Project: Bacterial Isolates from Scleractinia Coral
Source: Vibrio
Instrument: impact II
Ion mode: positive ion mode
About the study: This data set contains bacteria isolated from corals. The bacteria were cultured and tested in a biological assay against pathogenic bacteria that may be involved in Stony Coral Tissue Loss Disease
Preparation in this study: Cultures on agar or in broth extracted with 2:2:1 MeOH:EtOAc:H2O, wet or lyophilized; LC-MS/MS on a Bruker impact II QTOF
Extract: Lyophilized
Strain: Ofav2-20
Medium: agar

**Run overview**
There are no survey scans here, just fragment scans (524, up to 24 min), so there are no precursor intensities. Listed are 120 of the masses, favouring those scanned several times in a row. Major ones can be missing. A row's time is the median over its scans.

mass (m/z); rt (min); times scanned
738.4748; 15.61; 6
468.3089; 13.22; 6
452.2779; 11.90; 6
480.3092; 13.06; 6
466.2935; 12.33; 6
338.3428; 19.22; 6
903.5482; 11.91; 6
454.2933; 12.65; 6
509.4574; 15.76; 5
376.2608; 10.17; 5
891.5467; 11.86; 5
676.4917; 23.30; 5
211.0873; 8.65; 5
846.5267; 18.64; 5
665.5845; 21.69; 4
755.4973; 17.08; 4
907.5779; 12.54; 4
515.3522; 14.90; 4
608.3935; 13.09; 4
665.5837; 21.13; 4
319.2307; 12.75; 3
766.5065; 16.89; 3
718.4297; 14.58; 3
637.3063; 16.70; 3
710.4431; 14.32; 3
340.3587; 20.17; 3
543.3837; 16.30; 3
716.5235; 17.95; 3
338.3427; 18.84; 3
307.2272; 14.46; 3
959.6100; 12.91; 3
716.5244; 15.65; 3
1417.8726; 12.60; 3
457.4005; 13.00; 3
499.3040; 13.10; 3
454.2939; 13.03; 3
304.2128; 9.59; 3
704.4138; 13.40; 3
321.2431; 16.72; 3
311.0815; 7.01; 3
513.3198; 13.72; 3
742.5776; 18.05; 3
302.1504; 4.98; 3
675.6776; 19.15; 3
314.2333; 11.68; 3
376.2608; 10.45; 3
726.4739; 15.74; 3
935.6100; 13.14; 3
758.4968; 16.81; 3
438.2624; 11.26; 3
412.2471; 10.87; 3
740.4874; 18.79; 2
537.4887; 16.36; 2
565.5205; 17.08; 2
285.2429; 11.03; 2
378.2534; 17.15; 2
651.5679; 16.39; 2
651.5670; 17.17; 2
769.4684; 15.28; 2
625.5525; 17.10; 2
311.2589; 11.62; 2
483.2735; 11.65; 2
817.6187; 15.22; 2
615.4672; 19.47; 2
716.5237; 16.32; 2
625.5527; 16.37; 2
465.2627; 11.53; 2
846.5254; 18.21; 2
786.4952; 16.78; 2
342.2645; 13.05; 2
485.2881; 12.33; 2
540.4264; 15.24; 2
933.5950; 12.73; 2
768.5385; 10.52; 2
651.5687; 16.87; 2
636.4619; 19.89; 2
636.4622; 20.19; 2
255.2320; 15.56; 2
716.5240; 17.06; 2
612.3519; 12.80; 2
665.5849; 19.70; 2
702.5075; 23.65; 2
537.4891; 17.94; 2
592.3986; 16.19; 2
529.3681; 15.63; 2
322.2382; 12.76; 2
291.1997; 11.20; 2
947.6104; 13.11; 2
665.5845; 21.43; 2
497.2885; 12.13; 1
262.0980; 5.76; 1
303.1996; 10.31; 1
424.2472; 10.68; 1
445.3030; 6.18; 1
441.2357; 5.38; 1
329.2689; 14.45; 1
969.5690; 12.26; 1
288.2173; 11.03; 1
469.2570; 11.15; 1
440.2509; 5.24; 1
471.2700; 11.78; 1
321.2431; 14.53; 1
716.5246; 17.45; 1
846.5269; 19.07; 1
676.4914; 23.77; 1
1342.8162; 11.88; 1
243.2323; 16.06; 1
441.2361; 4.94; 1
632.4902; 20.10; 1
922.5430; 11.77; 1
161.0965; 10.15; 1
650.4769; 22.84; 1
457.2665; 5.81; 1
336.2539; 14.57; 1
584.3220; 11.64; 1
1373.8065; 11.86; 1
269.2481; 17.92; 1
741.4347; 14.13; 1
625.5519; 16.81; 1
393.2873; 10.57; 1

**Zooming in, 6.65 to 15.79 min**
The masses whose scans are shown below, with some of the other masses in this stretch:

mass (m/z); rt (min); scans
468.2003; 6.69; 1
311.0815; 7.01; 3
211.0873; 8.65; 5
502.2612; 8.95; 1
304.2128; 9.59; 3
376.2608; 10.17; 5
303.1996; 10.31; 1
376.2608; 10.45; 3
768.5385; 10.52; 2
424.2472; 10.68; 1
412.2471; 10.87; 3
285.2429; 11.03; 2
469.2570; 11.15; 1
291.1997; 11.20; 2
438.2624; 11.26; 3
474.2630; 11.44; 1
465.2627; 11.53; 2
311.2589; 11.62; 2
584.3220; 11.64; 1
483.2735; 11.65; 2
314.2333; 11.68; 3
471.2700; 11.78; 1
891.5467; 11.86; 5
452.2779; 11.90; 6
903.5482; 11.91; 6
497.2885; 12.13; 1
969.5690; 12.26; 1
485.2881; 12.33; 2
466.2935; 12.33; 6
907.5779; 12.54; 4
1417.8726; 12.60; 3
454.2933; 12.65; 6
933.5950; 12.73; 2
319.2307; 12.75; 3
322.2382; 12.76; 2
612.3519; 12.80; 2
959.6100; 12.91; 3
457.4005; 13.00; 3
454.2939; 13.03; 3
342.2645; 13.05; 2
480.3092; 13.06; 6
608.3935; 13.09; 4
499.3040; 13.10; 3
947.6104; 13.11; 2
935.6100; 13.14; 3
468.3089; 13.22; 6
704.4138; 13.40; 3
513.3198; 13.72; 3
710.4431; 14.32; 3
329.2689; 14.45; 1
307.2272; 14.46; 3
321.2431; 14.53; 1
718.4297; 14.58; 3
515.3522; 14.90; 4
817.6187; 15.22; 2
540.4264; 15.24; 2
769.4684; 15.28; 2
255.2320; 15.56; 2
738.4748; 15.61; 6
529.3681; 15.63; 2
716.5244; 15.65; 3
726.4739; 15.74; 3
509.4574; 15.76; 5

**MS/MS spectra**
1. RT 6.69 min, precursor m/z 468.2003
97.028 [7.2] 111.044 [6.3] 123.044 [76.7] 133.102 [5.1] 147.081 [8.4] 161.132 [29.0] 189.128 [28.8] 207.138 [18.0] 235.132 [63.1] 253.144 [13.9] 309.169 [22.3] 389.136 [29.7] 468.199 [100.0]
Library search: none. Formula candidates: C19H35NO10P+ 0.25. By mass alone: 161.132 C12H17+, 133.102 C10H13+, 123.044 C7H7O2+, 111.044 C6H7O2+, 97.028 C5H5O2+.

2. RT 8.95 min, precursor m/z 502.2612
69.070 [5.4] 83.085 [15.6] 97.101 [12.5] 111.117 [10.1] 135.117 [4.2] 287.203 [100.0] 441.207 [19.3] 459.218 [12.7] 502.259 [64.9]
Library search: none. No formula scored well. By mass alone: 111.117 C8H15+, 97.101 C7H13+, 83.085 C6H11+, 69.070 C5H9+.

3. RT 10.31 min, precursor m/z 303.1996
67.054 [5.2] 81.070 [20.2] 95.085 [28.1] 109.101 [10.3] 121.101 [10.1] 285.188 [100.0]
Best ion formula, uncertain: C16H31O3S+. Confidence 0.56.
Annotated peaks:
- m/z 67.054 C5H7+
- m/z 81.070 C6H9+
- m/z 95.085 C7H11+
- m/z 109.101 C8H13+
- m/z 121.101 C9H13+
- m/z 285.188 C16H29O2S+

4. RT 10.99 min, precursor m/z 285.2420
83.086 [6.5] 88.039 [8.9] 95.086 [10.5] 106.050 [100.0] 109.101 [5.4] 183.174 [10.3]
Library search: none. No formula scored well. By mass alone: 109.101 C8H13+, 95.086 C7H11+, 83.086 C6H11+.

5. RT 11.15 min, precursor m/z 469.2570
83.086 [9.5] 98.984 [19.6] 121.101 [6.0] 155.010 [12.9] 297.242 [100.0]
Ion C21H42O9P+, likely [M+H]+ of C21H41O9P; structure open. Confidence 0.98. Likely class: Glycerophospholipids.
Annotated peaks:
- m/z 83.086 C6H11+
- m/z 98.984 H4O4P+
- m/z 121.101 C9H13+
- m/z 155.010 C3H8O5P+
- m/z 297.242 C18H33O3+

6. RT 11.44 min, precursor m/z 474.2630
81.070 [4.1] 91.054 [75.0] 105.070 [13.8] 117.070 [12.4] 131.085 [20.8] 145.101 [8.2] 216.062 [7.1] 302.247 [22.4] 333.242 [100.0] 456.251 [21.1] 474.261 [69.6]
lysophosphatidylethanolamine; LPE 18:4; C23H40NO7P; [M+H]+. Double-bond position and branching are not determined.
Annotated peaks:
- m/z 81.070 C6H9+
- m/z 91.054 C7H7+
- m/z 105.070 C8H9+
- m/z 117.070 C9H9+
- m/z 131.085 C10H11+
- m/z 145.101 C11H13+
- m/z 216.062 C5H15NO6P+
- m/z 302.247 C20H32NO+
- m/z 333.242 C21H33O3+
- m/z 456.251 C23H39NO6P+
- m/z 474.261 C23H41NO7P+ (precursor)

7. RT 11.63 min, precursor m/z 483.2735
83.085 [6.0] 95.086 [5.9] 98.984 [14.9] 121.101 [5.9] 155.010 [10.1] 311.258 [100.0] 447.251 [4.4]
Ion C22H44O9P+, likely [M+H]+ of C22H43O9P; structure open. Confidence 0.97. Likely class: Glycerophospholipids.
Annotated peaks:
- m/z 83.085 C6H11+
- m/z 95.086 C7H11+
- m/z 98.984 H4O4P+
- m/z 121.101 C9H13+
- m/z 155.010 C3H8O5P+
- m/z 311.258 C19H35O3+
- m/z 447.251 C22H40O7P+

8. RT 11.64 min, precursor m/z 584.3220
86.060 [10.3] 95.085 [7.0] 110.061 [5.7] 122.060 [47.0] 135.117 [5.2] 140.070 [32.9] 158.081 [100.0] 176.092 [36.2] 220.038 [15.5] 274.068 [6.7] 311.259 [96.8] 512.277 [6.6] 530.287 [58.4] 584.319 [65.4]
Ion C26H51NO11P+, likely [M+H]+ of C26H50NO11P; structure open. Confidence 0.73.
Annotated peaks:
- m/z 86.060 C4H8NO+
- m/z 95.085 C7H11+
- m/z 110.061 C6H8NO+
- m/z 122.060 C7H8NO+
- m/z 135.117 C10H15+
- m/z 140.070 C7H10NO2+
- m/z 158.081 C7H12NO3+
- m/z 176.092 C7H14NO4+
- m/z 274.068 C7H17NO8P+
- m/z 311.259 C19H35O3+
- m/z 512.277 C26H43NO7P+
- m/z 530.287 C26H45NO8P+
- m/z 584.319 C26H51NO11P+ (precursor)

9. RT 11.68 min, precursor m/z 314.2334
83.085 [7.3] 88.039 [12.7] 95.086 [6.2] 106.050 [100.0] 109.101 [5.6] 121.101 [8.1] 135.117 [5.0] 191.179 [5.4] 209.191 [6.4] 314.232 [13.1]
The ion is C17H32NO4+. Confidence 1.00. Likely class: Carboxylic acids and derivatives.
Annotated peaks:
- m/z 83.085 C6H11+
- m/z 88.039 C3H6NO2+
- m/z 95.086 C7H11+
- m/z 106.050 C3H8NO3+
- m/z 109.101 C8H13+
- m/z 121.101 C9H13+
- m/z 135.117 C10H15+
- m/z 191.179 C14H23+
- m/z 209.191 C14H25O+
- m/z 314.232 C17H32NO4+ (precursor)

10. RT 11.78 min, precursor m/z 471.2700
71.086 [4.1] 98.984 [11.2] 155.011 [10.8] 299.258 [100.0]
A weak lead: LPG 15:0, C21H43O9P, [M+H]+. Confidence 0.64.
Annotated peaks:
- m/z 71.086 C5H11+
- m/z 98.984 H4O4P+
- m/z 299.258 C18H35O3+

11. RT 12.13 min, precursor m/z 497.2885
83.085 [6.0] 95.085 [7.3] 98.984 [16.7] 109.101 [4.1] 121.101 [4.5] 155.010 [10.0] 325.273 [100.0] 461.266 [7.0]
Ion C23H46O9P+, likely [M+H]+ of C23H45O9P; structure open. Confidence 0.98. Likely class: Glycerophospholipids.
Annotated peaks:
- m/z 83.085 C6H11+
- m/z 95.085 C7H11+
- m/z 98.984 H4O4P+
- m/z 109.101 C8H13+
- m/z 121.101 C9H13+
- m/z 155.010 C3H8O5P+
- m/z 325.273 C20H37O3+
- m/z 461.266 C23H42O7P+

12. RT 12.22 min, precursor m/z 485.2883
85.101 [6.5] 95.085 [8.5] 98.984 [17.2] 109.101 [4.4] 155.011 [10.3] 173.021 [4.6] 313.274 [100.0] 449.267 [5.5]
Probably LPG 16:0, C22H45O9P, as [M+H]+. Confidence 0.70.
Annotated peaks:
- m/z 85.101 C6H13+
- m/z 95.085 C7H11+
- m/z 98.984 H4O4P+
- m/z 109.101 C8H13+
- m/z 155.011 C3H8O5P+
- m/z 173.021 C3H10O6P+
- m/z 313.274 C19H37O3+
- m/z 449.267 C22H42O7P+

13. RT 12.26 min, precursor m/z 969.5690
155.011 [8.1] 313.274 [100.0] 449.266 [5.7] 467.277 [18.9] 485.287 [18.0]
Appears at about the same time as scan 12, and together they fit one molecule, C22H45O9P, as [M+H]+ there and [2M+H]+ here. A weak lead: LPG 16:0, C22H45O9P, [2M+H]+. This ion alone may not settle the call. Confidence 0.57.
Annotated peaks:
- m/z 155.011 C3H8O5P+
- m/z 313.274 C19H37O3+
- m/z 449.266 C22H42O7P+
- m/z 467.277 C22H44O8P+
- m/z 485.287 C22H46O9P+

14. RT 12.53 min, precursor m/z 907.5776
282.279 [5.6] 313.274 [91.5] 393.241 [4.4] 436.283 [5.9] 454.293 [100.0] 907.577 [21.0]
The ion is C42H89N2O14P2+. Confidence 0.99. Likely class: Glycerophospholipids.
Annotated peaks:
- m/z 282.279 C18H36NO+
- m/z 313.274 C19H37O3+
- m/z 454.293 C21H45NO7P+
- m/z 907.577 C42H89N2O14P2+ (precursor)

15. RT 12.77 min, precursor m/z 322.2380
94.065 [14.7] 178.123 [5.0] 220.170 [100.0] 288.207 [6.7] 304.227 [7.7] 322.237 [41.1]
The ion is C19H32NO3+. Confidence 0.98.
Annotated peaks:
- m/z 94.065 C6H8N+
- m/z 178.123 C11H16NO+
- m/z 220.170 C14H22NO+
- m/z 304.227 C19H30NO2+
- m/z 322.237 C19H32NO3+ (precursor)

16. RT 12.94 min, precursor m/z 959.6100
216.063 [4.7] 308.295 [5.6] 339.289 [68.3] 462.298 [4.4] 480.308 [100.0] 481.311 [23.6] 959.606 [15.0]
The ion is C46H93N2O14P2+. Confidence 0.97. Likely class: Glycerophospholipids.
Annotated peaks:
- m/z 216.063 C5H15NO6P+
- m/z 308.295 C20H38NO+
- m/z 339.289 C21H39O3+
- m/z 480.308 C23H47NO7P+
- m/z 959.606 C46H93N2O14P2+ (precursor)

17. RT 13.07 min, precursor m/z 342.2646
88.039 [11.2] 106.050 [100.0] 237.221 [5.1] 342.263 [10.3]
The ion is C19H36NO4+. Confidence 1.00. Likely class: Carboxylic acids and derivatives.
Annotated peaks:
- m/z 88.039 C3H6NO2+
- m/z 106.050 C3H8NO3+
- m/z 237.221 C16H29O+
- m/z 342.263 C19H36NO4+ (precursor)

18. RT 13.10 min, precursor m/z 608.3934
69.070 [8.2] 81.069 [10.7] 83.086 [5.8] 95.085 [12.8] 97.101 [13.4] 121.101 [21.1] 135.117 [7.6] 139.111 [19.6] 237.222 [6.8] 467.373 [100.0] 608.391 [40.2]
The ion is C30H59NO9P+. Confidence 0.95. Likely class: Glycerophospholipids.
Annotated peaks:
- m/z 69.070 C5H9+
- m/z 81.069 C6H9+
- m/z 83.086 C6H11+
- m/z 95.085 C7H11+
- m/z 97.101 C7H13+
- m/z 121.101 C9H13+
- m/z 135.117 C10H15+
- m/z 139.111 C9H15O+
- m/z 237.222 C16H29O+
- m/z 467.373 C28H51O5+
- m/z 608.391 C30H59NO9P+ (precursor)

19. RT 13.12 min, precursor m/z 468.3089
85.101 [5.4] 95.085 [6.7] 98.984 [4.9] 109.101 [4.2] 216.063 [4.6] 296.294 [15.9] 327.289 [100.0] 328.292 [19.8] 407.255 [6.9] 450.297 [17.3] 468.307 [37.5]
Lipid: LPE 17:0 (C22H46NO7P, [M+H]+).
Annotated peaks:
- m/z 85.101 C6H13+
- m/z 95.085 C7H11+
- m/z 98.984 H4O4P+
- m/z 109.101 C8H13+
- m/z 216.063 C5H15NO6P+
- m/z 296.294 C19H38NO+
- m/z 327.289 C20H39O3+
- m/z 407.255 C20H40O6P+
- m/z 450.297 C22H45NO6P+
- m/z 468.307 C22H47NO7P+ (precursor)

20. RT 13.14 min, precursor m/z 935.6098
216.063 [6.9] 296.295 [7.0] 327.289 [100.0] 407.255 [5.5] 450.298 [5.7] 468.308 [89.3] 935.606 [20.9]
Elutes with scan 19, and the two masses fit one molecule, C22H46NO7P, as [M+H]+ there and [2M+H]+ here. So this ion is probably C44H93N2O14P2+.
Annotated peaks:
- m/z 216.063 C5H15NO6P+
- m/z 296.295 C19H38NO+
- m/z 327.289 C20H39O3+
- m/z 407.255 C20H40O6P+
- m/z 450.298 C22H45NO6P+
- m/z 468.308 C22H47NO7P+
- m/z 935.606 C44H93N2O14P2+ (precursor)

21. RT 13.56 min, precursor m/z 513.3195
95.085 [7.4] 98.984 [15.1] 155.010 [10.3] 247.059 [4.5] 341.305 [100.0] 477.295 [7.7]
A weak lead: LPG 18:0, C24H49O9P, [M+H]+. Confidence 0.68.
Annotated peaks:
- m/z 95.085 C7H11+
- m/z 98.984 H4O4P+
- m/z 155.010 C3H8O5P+
- m/z 341.305 C21H41O3+
- m/z 477.295 C24H46O7P+

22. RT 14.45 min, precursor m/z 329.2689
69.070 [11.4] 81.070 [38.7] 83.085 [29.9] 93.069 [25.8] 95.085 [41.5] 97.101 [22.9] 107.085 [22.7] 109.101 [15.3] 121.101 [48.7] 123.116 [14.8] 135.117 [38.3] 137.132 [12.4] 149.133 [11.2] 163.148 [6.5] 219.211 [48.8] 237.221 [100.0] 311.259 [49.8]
Ion C19H37O4+, likely [M+H]+ of C19H36O4; structure open. Confidence 0.96. Likely class: Glycerolipids.
Annotated peaks:
- m/z 69.070 C5H9+
- m/z 81.070 C6H9+
- m/z 83.085 C6H11+
- m/z 93.069 C7H9+
- m/z 95.085 C7H11+
- m/z 97.101 C7H13+
- m/z 107.085 C8H11+
- m/z 109.101 C8H13+
- m/z 121.101 C9H13+
- m/z 123.116 C9H15+
- m/z 135.117 C10H15+
- m/z 137.132 C10H17+
- m/z 149.133 C11H17+
- m/z 163.148 C12H19+
- m/z 219.211 C16H27+
- m/z 237.221 C16H29O+
- m/z 311.259 C19H35O3+

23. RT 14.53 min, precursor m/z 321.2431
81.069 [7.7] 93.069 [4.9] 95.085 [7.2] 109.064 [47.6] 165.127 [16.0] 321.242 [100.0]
The ion is C20H33O3+. Confidence 1.00.
Annotated peaks:
- m/z 81.069 C6H9+
- m/z 93.069 C7H9+
- m/z 95.085 C7H11+
- m/z 109.064 C7H9O+
- m/z 165.127 C11H17O+
- m/z 321.242 C20H33O3+ (precursor)

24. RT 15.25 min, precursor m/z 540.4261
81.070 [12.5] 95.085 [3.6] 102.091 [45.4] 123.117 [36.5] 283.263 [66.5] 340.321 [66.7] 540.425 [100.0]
The ion is C31H58NO6+. Confidence 0.99. Likely class: Fatty Acyls.
Annotated peaks:
- m/z 81.070 C6H9+
- m/z 95.085 C7H11+
- m/z 102.091 C5H12NO+
- m/z 123.117 C9H15+
- m/z 283.263 C18H35O2+
- m/z 340.321 C21H42NO2+
- m/z 540.425 C31H58NO6+ (precursor)

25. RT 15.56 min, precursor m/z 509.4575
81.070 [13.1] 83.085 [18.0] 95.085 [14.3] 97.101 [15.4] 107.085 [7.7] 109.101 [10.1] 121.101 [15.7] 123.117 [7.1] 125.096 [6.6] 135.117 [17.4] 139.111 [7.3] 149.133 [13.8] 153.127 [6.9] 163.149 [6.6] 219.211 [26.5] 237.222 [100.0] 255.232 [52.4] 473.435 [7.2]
The ion is C32H61O4+. Confidence 0.99.
Annotated peaks:
- m/z 81.070 C6H9+
- m/z 83.085 C6H11+
- m/z 95.085 C7H11+
- m/z 97.101 C7H13+
- m/z 107.085 C8H11+
- m/z 109.101 C8H13+
- m/z 121.101 C9H13+
- m/z 123.117 C9H15+
- m/z 125.096 C8H13O+
- m/z 135.117 C10H15+
- m/z 139.111 C9H15O+
- m/z 149.133 C11H17+
- m/z 153.127 C10H17O+
- m/z 163.149 C12H19+
- m/z 219.211 C16H27+
- m/z 237.222 C16H29O+
- m/z 255.232 C16H31O2+
- m/z 473.435 C32H57O2+

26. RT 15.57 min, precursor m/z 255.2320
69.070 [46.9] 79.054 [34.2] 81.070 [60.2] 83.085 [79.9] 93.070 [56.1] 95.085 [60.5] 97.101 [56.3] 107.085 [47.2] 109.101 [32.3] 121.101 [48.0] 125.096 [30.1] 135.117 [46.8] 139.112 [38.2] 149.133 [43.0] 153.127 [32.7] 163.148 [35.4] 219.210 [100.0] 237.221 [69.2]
The ion is C16H31O2+. Confidence 1.00.
Annotated peaks:
- m/z 69.070 C5H9+
- m/z 79.054 C6H7+
- m/z 81.070 C6H9+
- m/z 83.085 C6H11+
- m/z 93.070 C7H9+
- m/z 95.085 C7H11+
- m/z 97.101 C7H13+
- m/z 107.085 C8H11+
- m/z 109.101 C8H13+
- m/z 121.101 C9H13+
- m/z 125.096 C8H13O+
- m/z 135.117 C10H15+
- m/z 139.112 C9H15O+
- m/z 153.127 C10H17O+
- m/z 219.210 C16H27+
- m/z 237.221 C16H29O+

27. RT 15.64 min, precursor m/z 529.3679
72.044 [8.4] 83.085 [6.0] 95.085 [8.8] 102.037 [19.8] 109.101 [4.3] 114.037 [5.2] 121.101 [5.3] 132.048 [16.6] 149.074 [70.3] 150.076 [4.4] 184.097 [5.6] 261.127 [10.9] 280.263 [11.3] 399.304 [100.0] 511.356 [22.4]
Ion C28H53N2O5S+, likely [M+H]+ of C28H52N2O5S; structure open. Confidence 0.97. Likely class: Fatty Acyls.
Chance of each structure for C28H52N2O5S [M+H]+:
- CCCCCCC=CCCCCCCCCC(=O)SCCNC(=O)CCNC(=O)C(O)C(C)(C)CO (in silico) 0.12
- not listed 0.88
Annotated peaks:
- m/z 72.044 C3H6NO+
- m/z 83.085 C6H11+
- m/z 95.085 C7H11+
- m/z 102.037 C4H8NS+
- m/z 109.101 C8H13+
- m/z 114.037 C5H8NS+
- m/z 121.101 C9H13+
- m/z 132.048 C5H10NOS+
- m/z 149.074 C5H13N2OS+
- m/z 184.097 C9H14NO3+
- m/z 280.263 C18H34NO+
- m/z 399.304 C22H43N2O2S+
- m/z 511.356 C28H51N2O4S+

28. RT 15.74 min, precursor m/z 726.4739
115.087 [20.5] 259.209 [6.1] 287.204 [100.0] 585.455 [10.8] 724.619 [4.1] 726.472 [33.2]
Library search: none. No formula scored well. Mass differences fit C2H8NO4P to 585.455. By mass alone: 115.087 C5H11N2O+.

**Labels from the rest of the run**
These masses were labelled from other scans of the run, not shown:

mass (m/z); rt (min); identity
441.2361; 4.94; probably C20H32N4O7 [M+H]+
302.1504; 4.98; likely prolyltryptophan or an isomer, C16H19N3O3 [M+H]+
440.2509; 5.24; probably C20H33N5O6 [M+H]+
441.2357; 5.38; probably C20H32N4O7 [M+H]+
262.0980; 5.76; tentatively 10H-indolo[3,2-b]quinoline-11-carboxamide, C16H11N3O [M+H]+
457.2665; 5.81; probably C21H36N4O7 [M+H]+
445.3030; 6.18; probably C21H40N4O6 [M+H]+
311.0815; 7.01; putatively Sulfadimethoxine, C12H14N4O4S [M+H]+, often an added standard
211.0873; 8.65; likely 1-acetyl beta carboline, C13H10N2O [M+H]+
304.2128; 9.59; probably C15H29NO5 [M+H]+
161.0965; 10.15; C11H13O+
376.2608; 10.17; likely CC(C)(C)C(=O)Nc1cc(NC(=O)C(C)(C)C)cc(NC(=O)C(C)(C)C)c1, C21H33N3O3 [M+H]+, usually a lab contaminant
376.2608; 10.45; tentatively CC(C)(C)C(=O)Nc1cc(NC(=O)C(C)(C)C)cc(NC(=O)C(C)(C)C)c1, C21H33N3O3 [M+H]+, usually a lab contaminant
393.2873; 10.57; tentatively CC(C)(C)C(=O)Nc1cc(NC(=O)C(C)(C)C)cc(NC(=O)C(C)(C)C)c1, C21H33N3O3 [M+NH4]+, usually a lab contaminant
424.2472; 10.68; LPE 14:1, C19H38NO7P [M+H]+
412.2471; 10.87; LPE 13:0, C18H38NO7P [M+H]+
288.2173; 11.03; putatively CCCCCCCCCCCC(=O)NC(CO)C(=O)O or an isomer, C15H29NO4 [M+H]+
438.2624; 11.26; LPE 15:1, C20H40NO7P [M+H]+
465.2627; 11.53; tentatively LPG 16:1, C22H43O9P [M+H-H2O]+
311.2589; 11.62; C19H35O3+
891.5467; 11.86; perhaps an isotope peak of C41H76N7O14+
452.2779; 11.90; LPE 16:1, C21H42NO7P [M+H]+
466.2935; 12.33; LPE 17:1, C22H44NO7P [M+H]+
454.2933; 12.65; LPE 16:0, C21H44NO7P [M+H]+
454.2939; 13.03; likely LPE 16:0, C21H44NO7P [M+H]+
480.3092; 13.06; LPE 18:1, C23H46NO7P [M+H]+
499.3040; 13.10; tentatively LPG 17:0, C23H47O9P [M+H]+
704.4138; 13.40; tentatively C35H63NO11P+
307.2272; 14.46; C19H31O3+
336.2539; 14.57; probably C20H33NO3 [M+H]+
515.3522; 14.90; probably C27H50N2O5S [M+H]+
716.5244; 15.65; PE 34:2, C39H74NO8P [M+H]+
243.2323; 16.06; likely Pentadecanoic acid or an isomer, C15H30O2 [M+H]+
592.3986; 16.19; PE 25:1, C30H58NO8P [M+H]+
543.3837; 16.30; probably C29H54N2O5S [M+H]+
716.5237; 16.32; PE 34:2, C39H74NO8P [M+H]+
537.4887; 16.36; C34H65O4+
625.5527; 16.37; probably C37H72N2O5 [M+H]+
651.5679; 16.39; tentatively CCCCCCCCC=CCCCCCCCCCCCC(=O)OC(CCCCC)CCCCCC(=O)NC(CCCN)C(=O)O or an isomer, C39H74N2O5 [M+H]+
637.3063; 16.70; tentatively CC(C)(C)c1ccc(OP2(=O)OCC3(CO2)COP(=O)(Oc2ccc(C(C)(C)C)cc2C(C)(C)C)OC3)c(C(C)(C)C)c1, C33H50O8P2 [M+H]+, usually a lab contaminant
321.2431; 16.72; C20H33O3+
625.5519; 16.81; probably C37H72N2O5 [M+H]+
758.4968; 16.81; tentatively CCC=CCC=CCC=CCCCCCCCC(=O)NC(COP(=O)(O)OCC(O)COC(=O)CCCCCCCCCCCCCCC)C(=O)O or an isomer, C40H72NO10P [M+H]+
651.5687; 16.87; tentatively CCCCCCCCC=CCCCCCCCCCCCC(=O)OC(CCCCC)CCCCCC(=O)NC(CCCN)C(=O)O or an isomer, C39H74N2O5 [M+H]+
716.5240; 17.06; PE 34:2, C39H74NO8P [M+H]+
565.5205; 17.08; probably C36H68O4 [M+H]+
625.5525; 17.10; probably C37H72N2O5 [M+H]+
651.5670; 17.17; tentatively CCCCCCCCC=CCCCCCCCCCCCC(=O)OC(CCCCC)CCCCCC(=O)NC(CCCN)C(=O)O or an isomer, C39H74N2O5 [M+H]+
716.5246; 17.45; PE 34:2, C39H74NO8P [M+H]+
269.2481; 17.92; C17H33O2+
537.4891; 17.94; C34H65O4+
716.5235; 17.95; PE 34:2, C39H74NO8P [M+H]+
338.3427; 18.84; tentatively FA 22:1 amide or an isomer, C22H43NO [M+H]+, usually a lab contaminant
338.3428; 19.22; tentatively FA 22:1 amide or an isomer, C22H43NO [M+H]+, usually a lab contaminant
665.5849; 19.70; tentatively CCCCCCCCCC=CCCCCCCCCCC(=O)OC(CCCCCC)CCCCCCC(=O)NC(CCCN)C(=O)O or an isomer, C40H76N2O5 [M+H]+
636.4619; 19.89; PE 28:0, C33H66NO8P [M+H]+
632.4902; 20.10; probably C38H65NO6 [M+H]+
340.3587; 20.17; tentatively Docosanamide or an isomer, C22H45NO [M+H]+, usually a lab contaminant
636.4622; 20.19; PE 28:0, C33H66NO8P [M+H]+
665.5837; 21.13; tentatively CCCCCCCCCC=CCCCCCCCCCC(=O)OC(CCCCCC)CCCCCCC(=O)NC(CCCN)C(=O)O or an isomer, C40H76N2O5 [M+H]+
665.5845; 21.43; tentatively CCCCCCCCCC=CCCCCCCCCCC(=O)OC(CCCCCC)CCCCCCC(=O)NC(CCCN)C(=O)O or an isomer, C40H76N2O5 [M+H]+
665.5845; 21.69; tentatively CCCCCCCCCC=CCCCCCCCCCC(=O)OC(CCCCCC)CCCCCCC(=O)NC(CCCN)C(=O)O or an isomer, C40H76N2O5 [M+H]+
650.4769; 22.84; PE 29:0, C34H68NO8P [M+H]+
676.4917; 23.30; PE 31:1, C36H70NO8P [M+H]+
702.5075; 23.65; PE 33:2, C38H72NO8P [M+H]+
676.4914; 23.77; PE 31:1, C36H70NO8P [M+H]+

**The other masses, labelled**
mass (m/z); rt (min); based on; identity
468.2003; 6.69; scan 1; no label
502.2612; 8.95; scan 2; no label
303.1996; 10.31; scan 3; tentatively C16H31O3S+
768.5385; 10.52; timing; probably [2M+NH4]+ of the molecule that gives 376.2608 (C21H33N3O3), usually a lab contaminant
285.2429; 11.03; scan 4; no label
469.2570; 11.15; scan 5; probably C21H41O9P [M+H]+
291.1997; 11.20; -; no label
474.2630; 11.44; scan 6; LPE 18:4, C23H40NO7P [M+H]+
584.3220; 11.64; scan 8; probably C26H50NO11P [M+H]+
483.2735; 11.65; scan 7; probably C22H43O9P [M+H]+
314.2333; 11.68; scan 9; C17H32NO4+
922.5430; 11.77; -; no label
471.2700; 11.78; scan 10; tentatively LPG 15:0, C21H43O9P [M+H]+
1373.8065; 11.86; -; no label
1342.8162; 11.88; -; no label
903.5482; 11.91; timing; probably [2M+H]+ of the molecule that gives 452.2779 (LPE 16:1)
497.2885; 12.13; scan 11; probably C23H45O9P [M+H]+
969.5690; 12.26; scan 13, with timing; probably [2M+H]+ of the molecule that gives 485.2881 (likely LPG 16:0)
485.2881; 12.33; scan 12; likely LPG 16:0, C22H45O9P [M+H]+
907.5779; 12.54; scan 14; C42H89N2O14P2+
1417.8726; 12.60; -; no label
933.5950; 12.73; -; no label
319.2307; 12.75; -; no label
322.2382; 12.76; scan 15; C19H32NO3+
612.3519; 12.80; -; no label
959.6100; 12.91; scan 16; C46H93N2O14P2+
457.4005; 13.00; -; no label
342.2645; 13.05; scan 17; C19H36NO4+
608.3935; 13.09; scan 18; C30H59NO9P+
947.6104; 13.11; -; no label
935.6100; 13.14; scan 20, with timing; probably [2M+H]+ of the molecule that gives 468.3089 (LPE 17:0)
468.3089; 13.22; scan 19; LPE 17:0, C22H46NO7P [M+H]+
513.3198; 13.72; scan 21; tentatively LPG 18:0, C24H49O9P [M+H]+
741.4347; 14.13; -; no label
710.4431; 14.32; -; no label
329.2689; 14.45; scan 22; probably C19H36O4 [M+H]+
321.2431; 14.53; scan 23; C20H33O3+
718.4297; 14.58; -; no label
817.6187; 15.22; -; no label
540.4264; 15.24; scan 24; C31H58NO6+
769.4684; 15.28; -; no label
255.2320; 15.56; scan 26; C16H31O2+
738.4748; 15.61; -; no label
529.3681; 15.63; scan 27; probably C28H52N2O5S [M+H]+
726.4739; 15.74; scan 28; no label
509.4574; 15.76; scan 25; C32H61O4+
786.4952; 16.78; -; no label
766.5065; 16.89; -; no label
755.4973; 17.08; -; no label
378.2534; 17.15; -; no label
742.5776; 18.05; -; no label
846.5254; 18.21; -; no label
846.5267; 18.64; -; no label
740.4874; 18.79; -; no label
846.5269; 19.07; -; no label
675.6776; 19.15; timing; probably [2M+H]+ of the molecule that gives 338.3428 (tentatively FA 22:1 amide or an isomer), usually a lab contaminant
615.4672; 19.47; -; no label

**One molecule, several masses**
- At 10.45 min, 2 masses probably come from one molecule, tentatively CC(C)(C)C(=O)Nc1cc(NC(=O)C(C)(C)C)cc(NC(=O)C(C)(C)C)c1 (C21H33N3O3), usually a lab contaminant: 376.2608 [M+H]+ and 768.5385 [2M+NH4]+.
- At 11.90 min, 2 masses probably come from one molecule, LPE 16:1 (C21H42NO7P): 452.2779 [M+H]+ and 903.5482 [2M+H]+.
- At 12.33 min, 2 masses probably come from one molecule, likely LPG 16:0 (C22H45O9P): 485.2881 [M+H]+ and 969.5690 [2M+H]+.
- At 13.22 min, 2 masses probably come from one molecule, LPE 17:0 (C22H46NO7P): 468.3089 [M+H]+ and 935.6100 [2M+H]+.
- At 19.22 min, 2 masses probably come from one molecule, tentatively FA 22:1 amide or an isomer (C22H43NO), usually a lab contaminant: 338.3428 [M+H]+ and 675.6776 [2M+H]+.